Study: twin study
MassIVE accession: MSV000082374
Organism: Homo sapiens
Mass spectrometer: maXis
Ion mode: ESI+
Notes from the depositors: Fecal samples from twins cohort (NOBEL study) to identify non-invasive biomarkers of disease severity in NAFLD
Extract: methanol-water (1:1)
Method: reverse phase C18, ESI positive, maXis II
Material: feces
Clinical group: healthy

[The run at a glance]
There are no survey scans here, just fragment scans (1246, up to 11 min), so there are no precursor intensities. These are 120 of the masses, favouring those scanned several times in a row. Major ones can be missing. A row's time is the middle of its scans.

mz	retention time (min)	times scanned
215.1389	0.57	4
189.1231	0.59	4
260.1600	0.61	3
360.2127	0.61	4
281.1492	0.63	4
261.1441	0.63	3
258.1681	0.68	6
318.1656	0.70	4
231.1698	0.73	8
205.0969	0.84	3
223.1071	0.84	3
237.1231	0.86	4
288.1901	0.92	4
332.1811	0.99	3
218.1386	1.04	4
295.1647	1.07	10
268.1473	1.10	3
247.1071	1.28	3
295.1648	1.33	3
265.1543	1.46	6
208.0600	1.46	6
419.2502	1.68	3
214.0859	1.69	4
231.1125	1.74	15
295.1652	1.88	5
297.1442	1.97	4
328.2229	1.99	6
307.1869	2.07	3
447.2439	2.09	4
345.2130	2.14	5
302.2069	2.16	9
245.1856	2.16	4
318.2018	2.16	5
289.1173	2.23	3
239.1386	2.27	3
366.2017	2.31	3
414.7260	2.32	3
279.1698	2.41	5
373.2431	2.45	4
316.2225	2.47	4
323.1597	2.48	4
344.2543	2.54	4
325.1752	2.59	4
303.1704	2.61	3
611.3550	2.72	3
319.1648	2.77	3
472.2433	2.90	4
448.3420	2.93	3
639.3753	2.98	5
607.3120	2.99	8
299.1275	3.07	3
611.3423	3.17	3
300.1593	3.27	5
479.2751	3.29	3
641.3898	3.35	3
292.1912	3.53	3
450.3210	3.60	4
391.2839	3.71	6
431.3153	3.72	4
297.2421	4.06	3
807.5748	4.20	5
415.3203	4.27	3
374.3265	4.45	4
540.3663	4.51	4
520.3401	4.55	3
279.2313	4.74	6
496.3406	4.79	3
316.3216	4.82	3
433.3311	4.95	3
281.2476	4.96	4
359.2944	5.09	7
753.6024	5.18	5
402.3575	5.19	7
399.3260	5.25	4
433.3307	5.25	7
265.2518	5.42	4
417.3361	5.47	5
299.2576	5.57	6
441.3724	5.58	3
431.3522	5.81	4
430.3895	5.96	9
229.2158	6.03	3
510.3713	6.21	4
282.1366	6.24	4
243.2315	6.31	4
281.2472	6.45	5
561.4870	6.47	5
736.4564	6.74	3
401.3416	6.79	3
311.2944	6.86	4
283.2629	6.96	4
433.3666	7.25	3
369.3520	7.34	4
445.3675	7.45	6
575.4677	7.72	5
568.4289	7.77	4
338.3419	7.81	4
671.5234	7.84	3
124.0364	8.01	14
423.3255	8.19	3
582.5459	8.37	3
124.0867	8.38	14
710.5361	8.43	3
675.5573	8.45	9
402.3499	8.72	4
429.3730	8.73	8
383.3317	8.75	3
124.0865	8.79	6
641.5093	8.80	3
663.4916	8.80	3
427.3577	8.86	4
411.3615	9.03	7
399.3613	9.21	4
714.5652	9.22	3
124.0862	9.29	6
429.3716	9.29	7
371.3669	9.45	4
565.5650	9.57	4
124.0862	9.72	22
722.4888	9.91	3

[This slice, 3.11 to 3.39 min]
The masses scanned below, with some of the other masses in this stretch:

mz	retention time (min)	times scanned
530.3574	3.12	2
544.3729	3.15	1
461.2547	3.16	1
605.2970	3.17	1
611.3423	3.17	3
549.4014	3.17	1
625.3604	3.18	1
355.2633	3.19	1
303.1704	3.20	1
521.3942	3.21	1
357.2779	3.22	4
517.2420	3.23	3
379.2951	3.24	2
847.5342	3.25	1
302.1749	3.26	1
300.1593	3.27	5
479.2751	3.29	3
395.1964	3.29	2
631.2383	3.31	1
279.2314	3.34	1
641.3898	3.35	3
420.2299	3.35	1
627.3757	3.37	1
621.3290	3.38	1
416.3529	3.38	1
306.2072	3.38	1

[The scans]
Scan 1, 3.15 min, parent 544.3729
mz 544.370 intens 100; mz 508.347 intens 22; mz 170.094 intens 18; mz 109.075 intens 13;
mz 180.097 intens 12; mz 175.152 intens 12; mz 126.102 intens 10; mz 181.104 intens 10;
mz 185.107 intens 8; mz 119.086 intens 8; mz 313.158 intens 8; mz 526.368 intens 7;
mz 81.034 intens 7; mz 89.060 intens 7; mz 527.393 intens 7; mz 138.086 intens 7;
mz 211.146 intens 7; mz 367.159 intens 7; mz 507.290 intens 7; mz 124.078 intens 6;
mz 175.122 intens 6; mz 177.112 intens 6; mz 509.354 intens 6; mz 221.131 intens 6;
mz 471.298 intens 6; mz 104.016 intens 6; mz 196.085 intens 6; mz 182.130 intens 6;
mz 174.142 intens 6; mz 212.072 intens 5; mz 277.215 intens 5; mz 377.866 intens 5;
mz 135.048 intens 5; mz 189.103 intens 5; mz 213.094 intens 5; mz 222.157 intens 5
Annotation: Fragments with one fitting formula: 119.086 C9H11+, 109.075 C6H9N2+, 89.060 C4H9O2+, 81.034 C5H5O+. Often a marker: 89.060 (polyethylene glycol unit); isomers are possible.

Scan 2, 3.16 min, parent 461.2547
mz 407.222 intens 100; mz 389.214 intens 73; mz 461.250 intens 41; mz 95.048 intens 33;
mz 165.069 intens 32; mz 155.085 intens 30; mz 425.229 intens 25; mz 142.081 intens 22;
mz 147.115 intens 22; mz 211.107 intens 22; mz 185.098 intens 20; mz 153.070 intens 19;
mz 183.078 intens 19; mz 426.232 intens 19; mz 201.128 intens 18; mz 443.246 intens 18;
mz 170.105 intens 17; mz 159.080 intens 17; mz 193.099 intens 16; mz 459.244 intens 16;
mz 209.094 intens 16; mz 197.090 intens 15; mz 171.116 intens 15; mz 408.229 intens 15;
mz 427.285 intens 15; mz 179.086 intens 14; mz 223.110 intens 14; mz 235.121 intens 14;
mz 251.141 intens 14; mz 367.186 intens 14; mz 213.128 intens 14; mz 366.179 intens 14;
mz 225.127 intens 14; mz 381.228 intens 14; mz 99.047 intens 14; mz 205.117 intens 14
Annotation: Mass differences fit 3 H2O to 407.222. Ion formula probably C26H37O7+. This scan alone may not settle the call.

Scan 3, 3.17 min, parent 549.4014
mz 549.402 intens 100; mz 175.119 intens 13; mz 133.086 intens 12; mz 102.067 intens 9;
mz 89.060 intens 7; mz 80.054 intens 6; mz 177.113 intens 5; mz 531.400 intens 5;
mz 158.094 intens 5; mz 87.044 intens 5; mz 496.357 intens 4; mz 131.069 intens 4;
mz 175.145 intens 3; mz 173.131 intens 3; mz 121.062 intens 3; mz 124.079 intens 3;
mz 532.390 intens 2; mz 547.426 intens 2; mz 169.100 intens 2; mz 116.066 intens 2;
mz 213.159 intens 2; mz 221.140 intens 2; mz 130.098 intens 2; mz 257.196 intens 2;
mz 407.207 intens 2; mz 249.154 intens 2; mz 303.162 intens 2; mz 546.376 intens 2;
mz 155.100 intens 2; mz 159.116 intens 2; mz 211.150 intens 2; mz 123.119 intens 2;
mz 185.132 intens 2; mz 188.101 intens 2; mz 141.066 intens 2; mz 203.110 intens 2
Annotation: Likely Arg-UDCA, CC(CCC(=O)NC(CCCNC(=N)N)C(=O)O)C1CCC2C3C(O)CC4CC(O)CCC4(C)C3CCC12C or a close isomer (C30H52N4O5, [M+H]+). This scan alone may not settle the call.
Ranked candidates for C30H52N4O5 [M+H]+:
  Arg-UDCA, CC(CCC(=O)NC(CCCNC(=N)N)C(=O)O)C1CCC2C3C(O)CC4CC(O)CCC4(C)C3CCC12C, p=35%
  Arg-DCA, CC(CCC(=O)NC(CCCNC(=N)N)C(=O)O)C1CCC2C3CCC4CC(O)CCC4(C)C3CC(O)C12C, p=8%
  none of these, p=57%

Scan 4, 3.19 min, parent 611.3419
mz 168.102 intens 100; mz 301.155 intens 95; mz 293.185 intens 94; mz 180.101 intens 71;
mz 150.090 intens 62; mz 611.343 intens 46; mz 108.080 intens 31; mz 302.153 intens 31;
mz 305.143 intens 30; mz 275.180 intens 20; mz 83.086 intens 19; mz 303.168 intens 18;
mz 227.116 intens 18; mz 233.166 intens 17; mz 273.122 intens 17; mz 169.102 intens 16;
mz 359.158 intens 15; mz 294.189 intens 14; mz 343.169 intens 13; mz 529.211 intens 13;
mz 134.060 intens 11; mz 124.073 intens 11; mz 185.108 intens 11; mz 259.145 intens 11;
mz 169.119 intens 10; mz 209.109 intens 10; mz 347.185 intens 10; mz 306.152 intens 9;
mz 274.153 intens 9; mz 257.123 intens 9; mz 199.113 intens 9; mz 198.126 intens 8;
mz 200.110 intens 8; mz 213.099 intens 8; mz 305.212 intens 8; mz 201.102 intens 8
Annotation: Ion C33H47N4O7+, likely [M+H]+ of C33H46N4O7; structure open. Likely class: Tetrapyrroles and derivatives. This scan alone may not settle the call.

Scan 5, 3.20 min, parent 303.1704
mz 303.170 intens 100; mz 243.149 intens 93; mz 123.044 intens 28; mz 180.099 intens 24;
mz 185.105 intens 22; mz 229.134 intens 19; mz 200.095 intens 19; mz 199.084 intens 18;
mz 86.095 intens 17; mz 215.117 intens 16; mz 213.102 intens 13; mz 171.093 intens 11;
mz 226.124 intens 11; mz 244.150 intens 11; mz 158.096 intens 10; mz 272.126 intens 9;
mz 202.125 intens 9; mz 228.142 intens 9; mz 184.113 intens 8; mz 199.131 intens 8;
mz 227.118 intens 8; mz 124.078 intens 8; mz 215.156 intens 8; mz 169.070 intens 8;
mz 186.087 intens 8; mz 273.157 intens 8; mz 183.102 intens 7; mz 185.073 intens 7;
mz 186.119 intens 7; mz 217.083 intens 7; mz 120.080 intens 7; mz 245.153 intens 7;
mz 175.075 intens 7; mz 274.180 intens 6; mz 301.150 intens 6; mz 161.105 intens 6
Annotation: Mass differences fit C2H4O2 to 243.149. Peaks explained: 243.149 C15H19N2O+, 229.134 C14H17N2O+, 123.044 C7H7O2+, 86.095 C5H12N+. Ion formula probably C17H23N2O3+.

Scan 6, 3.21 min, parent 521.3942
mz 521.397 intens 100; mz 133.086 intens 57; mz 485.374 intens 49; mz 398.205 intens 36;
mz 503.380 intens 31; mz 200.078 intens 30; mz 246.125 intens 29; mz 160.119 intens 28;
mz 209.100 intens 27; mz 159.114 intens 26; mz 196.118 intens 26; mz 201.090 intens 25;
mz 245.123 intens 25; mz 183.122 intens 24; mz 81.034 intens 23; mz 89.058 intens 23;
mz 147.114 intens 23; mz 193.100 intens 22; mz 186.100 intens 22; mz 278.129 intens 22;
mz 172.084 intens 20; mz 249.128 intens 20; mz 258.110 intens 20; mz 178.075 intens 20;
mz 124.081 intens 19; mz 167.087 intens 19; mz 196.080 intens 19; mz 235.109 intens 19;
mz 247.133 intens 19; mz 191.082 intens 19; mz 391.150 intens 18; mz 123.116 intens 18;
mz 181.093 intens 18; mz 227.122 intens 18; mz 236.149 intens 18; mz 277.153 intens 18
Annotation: Mass differences fit 2 H2O to 485.374. Fragment formulas: 503.380 C30H51N2O4+, 485.374 C30H49N2O3+, 201.090 C13H13O2+, 196.118 C7H18NO5+, 193.100 C15H13+, 81.034 C5H5O+. Ion formula probably C30H53N2O5+.

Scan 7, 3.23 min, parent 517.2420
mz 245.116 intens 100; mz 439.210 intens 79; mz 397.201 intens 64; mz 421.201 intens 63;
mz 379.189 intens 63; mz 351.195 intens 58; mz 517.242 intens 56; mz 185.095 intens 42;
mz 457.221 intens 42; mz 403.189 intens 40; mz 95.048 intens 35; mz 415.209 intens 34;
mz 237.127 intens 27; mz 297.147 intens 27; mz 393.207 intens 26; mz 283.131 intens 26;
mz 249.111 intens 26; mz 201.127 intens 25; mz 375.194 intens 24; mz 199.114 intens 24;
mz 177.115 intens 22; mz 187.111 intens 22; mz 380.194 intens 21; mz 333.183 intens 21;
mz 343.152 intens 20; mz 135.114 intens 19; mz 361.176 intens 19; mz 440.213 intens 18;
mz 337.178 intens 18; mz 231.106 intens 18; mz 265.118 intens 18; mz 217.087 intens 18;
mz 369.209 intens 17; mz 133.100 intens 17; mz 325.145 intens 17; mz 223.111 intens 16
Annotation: Assigned product ions: 439.210 C26H31O6+, 397.201 C24H29O5+, 245.116 C15H17O3+. Ion C28H37O9+, likely [M+H]+ of C28H36O9; structure open.

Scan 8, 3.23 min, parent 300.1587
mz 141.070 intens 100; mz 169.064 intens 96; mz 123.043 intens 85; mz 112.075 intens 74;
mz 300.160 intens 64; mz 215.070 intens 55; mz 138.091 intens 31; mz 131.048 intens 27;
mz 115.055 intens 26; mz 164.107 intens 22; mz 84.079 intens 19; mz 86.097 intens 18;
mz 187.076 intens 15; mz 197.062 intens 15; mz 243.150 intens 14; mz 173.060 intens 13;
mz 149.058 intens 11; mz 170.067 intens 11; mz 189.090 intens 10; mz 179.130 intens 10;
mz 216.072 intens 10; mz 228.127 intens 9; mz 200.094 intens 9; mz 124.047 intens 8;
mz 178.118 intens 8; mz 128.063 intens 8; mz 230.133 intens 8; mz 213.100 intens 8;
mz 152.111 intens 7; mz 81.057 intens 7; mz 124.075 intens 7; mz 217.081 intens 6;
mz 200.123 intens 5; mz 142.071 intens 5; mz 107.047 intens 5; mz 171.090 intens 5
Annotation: Assigned ions: 169.064 C12H9O+, 141.070 C11H9+, 123.043 C7H7O2+. [M+H]+ of C18H21NO3; best candidate, uncertain: O=C(C=CC=CC=Cc1ccc(O)c(O)c1)N1CCCCC1.
Ranked candidates for C18H21NO3 [M+H]+:
  O=C(C=CC=CC=Cc1ccc(O)c(O)c1)N1CCCCC1, p=59%
  none of these, p=41%

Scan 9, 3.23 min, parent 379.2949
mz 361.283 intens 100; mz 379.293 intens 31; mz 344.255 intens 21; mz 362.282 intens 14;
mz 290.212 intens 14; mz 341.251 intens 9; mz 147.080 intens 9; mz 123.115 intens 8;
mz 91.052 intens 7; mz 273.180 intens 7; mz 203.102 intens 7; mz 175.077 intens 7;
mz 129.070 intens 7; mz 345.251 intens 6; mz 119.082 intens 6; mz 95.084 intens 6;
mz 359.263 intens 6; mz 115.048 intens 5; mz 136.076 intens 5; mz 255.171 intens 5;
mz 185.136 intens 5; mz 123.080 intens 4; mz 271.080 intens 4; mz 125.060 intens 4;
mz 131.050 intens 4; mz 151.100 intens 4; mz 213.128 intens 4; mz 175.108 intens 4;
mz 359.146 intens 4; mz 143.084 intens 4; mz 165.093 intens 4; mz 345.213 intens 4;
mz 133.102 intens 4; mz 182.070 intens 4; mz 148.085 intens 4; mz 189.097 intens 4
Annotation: Mass differences fit H2O to 361.283. Assigned ions: 361.283 C22H37N2O2+, 290.212 C18H28NO2+. Ion formula probably C22H39N2O3+.

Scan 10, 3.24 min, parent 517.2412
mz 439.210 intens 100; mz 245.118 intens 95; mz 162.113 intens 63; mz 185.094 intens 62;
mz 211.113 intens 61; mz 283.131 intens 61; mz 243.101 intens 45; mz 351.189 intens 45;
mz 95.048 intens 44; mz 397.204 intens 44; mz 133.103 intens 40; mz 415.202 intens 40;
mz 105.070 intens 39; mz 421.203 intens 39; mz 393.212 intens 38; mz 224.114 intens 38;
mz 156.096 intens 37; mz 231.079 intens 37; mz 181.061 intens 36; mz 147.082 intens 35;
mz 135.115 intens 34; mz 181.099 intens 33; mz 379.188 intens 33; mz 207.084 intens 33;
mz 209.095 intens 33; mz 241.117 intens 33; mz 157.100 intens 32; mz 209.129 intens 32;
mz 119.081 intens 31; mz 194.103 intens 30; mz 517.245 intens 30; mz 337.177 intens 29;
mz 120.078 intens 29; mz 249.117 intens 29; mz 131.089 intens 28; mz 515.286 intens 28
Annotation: Mass differences fit C6H12O6 to 337.177. The ion is C28H37O9+. This scan alone may not settle the call.

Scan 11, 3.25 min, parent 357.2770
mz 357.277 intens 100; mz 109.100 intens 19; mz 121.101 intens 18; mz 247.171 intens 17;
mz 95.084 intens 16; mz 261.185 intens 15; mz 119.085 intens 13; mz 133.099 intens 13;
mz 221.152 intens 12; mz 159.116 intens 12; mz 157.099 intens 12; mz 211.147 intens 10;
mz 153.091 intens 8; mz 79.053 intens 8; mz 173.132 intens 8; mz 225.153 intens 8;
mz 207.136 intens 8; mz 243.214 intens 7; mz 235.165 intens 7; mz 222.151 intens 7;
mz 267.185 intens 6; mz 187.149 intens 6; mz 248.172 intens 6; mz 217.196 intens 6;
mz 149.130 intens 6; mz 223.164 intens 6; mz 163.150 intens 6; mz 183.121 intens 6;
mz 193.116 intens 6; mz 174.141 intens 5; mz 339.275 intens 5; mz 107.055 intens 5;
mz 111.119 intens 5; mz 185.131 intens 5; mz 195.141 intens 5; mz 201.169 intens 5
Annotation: Assigned product ions: 121.101 C9H13+, 109.100 C8H13+, 95.084 C7H11+. Ion formula probably C24H37O2+.

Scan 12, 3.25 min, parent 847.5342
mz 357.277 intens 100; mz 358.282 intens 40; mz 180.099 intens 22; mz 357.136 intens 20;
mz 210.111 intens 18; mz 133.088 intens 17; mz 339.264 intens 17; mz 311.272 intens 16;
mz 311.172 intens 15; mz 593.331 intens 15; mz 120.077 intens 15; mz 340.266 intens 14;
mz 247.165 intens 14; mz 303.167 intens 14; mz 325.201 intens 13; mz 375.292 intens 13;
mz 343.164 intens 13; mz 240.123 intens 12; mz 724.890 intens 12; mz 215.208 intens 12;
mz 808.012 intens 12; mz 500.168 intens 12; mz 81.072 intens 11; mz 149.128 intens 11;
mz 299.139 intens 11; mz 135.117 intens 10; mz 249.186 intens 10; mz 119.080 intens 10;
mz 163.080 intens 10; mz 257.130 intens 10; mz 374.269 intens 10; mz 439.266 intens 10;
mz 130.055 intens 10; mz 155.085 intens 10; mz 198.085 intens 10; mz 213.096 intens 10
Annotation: Fragments with one fitting formula: 155.085 C12H11+, 135.117 C10H15+, 119.080 C4H11N2O2+.

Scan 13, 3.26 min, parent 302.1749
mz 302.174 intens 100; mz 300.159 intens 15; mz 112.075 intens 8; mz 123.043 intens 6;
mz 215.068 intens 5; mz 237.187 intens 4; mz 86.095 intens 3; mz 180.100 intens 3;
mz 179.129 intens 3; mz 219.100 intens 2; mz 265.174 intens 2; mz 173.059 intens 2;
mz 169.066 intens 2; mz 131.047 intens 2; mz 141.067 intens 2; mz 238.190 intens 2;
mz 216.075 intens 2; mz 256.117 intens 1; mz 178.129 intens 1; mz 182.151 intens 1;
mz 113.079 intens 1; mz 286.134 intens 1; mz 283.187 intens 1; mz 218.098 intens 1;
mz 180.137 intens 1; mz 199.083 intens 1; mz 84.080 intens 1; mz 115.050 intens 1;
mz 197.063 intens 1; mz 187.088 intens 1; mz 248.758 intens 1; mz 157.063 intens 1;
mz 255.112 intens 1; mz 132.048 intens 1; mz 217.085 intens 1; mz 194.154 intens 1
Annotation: Assigned product ions: 215.068 C13H11O3+, 123.043 C7H7O2+, 112.075 C6H10NO+, 86.095 C5H12N+. Ion C18H24NO3+, likely [M+H]+ of C18H23NO3; structure open.

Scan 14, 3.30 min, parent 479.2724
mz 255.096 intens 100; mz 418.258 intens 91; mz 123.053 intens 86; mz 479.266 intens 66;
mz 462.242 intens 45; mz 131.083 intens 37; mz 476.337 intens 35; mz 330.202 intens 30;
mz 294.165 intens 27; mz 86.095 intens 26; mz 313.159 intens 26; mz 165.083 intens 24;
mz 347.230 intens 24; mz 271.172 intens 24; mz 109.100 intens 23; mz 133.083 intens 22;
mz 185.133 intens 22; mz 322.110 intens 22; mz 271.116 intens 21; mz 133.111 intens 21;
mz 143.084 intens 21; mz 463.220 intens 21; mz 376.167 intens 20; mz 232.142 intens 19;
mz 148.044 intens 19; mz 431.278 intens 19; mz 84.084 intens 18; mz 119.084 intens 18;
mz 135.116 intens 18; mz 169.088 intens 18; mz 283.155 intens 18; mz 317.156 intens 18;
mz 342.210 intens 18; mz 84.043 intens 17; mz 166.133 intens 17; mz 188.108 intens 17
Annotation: Mass differences fit C5H8O4 to 347.230. Fragments with one fitting formula: 135.116 C10H15+.

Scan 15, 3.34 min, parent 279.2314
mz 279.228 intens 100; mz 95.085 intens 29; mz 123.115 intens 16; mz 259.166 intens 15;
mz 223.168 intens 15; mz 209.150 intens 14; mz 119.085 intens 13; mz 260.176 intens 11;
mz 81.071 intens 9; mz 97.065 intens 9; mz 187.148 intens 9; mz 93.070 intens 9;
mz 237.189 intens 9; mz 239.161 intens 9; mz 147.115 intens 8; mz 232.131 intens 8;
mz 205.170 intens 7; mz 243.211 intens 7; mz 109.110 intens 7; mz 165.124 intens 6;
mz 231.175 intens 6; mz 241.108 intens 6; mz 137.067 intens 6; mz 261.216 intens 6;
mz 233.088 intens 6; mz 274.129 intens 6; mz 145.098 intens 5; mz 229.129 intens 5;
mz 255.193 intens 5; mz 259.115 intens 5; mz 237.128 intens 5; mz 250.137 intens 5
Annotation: Mass differences fit 2 H2O to 243.211, C4H8 to 223.168. Fragments with one fitting formula: 119.085 C9H11+, 95.085 C7H11+, 93.070 C7H9+, 81.071 C6H9+.

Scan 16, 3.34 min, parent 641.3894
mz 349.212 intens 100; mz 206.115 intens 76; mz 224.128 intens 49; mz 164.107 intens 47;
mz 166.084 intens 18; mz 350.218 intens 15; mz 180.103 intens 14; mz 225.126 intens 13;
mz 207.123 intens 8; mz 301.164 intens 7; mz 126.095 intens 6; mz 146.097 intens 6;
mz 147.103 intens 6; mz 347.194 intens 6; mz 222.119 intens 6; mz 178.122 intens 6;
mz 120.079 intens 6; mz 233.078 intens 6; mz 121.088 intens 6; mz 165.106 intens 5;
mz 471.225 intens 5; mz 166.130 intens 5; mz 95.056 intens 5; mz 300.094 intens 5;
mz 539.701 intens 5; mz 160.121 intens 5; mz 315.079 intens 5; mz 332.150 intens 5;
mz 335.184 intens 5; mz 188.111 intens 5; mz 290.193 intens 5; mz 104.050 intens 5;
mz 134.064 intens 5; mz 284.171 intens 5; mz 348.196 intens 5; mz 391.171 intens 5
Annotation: Assigned product ions: 349.212 C19H29N2O4+, 224.128 C12H18NO3+. Ion C35H53N4O7+, likely [M+H]+ of C35H52N4O7; structure open. Likely class: Tetrapyrroles and derivatives.

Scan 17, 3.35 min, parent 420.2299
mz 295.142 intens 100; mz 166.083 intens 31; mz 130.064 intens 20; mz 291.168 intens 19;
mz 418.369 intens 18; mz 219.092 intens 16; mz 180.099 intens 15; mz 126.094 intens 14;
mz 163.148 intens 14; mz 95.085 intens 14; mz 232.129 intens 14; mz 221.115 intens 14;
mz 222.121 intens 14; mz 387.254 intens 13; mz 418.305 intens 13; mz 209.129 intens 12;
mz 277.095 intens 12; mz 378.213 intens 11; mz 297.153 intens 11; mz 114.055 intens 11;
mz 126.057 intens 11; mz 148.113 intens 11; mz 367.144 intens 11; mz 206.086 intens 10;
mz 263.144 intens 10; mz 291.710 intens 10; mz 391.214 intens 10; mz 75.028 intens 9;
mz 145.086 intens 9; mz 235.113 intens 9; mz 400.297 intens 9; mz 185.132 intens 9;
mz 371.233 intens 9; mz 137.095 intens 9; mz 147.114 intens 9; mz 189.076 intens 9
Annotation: Ion formula probably C25H30N3O3+. This scan alone may not settle the call.

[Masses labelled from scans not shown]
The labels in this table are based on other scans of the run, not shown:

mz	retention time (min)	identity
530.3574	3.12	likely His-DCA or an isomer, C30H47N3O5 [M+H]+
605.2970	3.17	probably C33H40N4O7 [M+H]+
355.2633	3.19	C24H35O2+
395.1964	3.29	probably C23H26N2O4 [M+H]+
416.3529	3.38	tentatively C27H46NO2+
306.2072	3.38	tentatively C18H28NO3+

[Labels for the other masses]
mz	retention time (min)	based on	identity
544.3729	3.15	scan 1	unlabelled
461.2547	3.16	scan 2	tentatively C26H37O7+
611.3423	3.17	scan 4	probably C33H46N4O7 [M+H]+
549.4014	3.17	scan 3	likely Arg-UDCA or an isomer, C30H52N4O5 [M+H]+
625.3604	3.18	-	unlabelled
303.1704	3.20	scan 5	tentatively C17H23N2O3+
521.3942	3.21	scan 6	tentatively C30H53N2O5+
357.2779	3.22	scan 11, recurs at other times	tentatively C24H37O2+ (perhaps background, or a peak's tail)
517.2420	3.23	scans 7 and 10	probably C28H36O9 [M+H]+
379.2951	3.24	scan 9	tentatively C22H39N2O3+
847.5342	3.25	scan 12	unlabelled
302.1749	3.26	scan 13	probably C18H23NO3 [M+H]+
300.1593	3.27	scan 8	tentatively O=C(C=CC=CC=Cc1ccc(O)c(O)c1)N1CCCCC1, C18H21NO3 [M+H]+
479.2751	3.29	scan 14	unlabelled
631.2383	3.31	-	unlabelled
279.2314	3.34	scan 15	unlabelled
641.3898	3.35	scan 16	probably C35H52N4O7 [M+H]+
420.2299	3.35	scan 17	tentatively C25H30N3O3+
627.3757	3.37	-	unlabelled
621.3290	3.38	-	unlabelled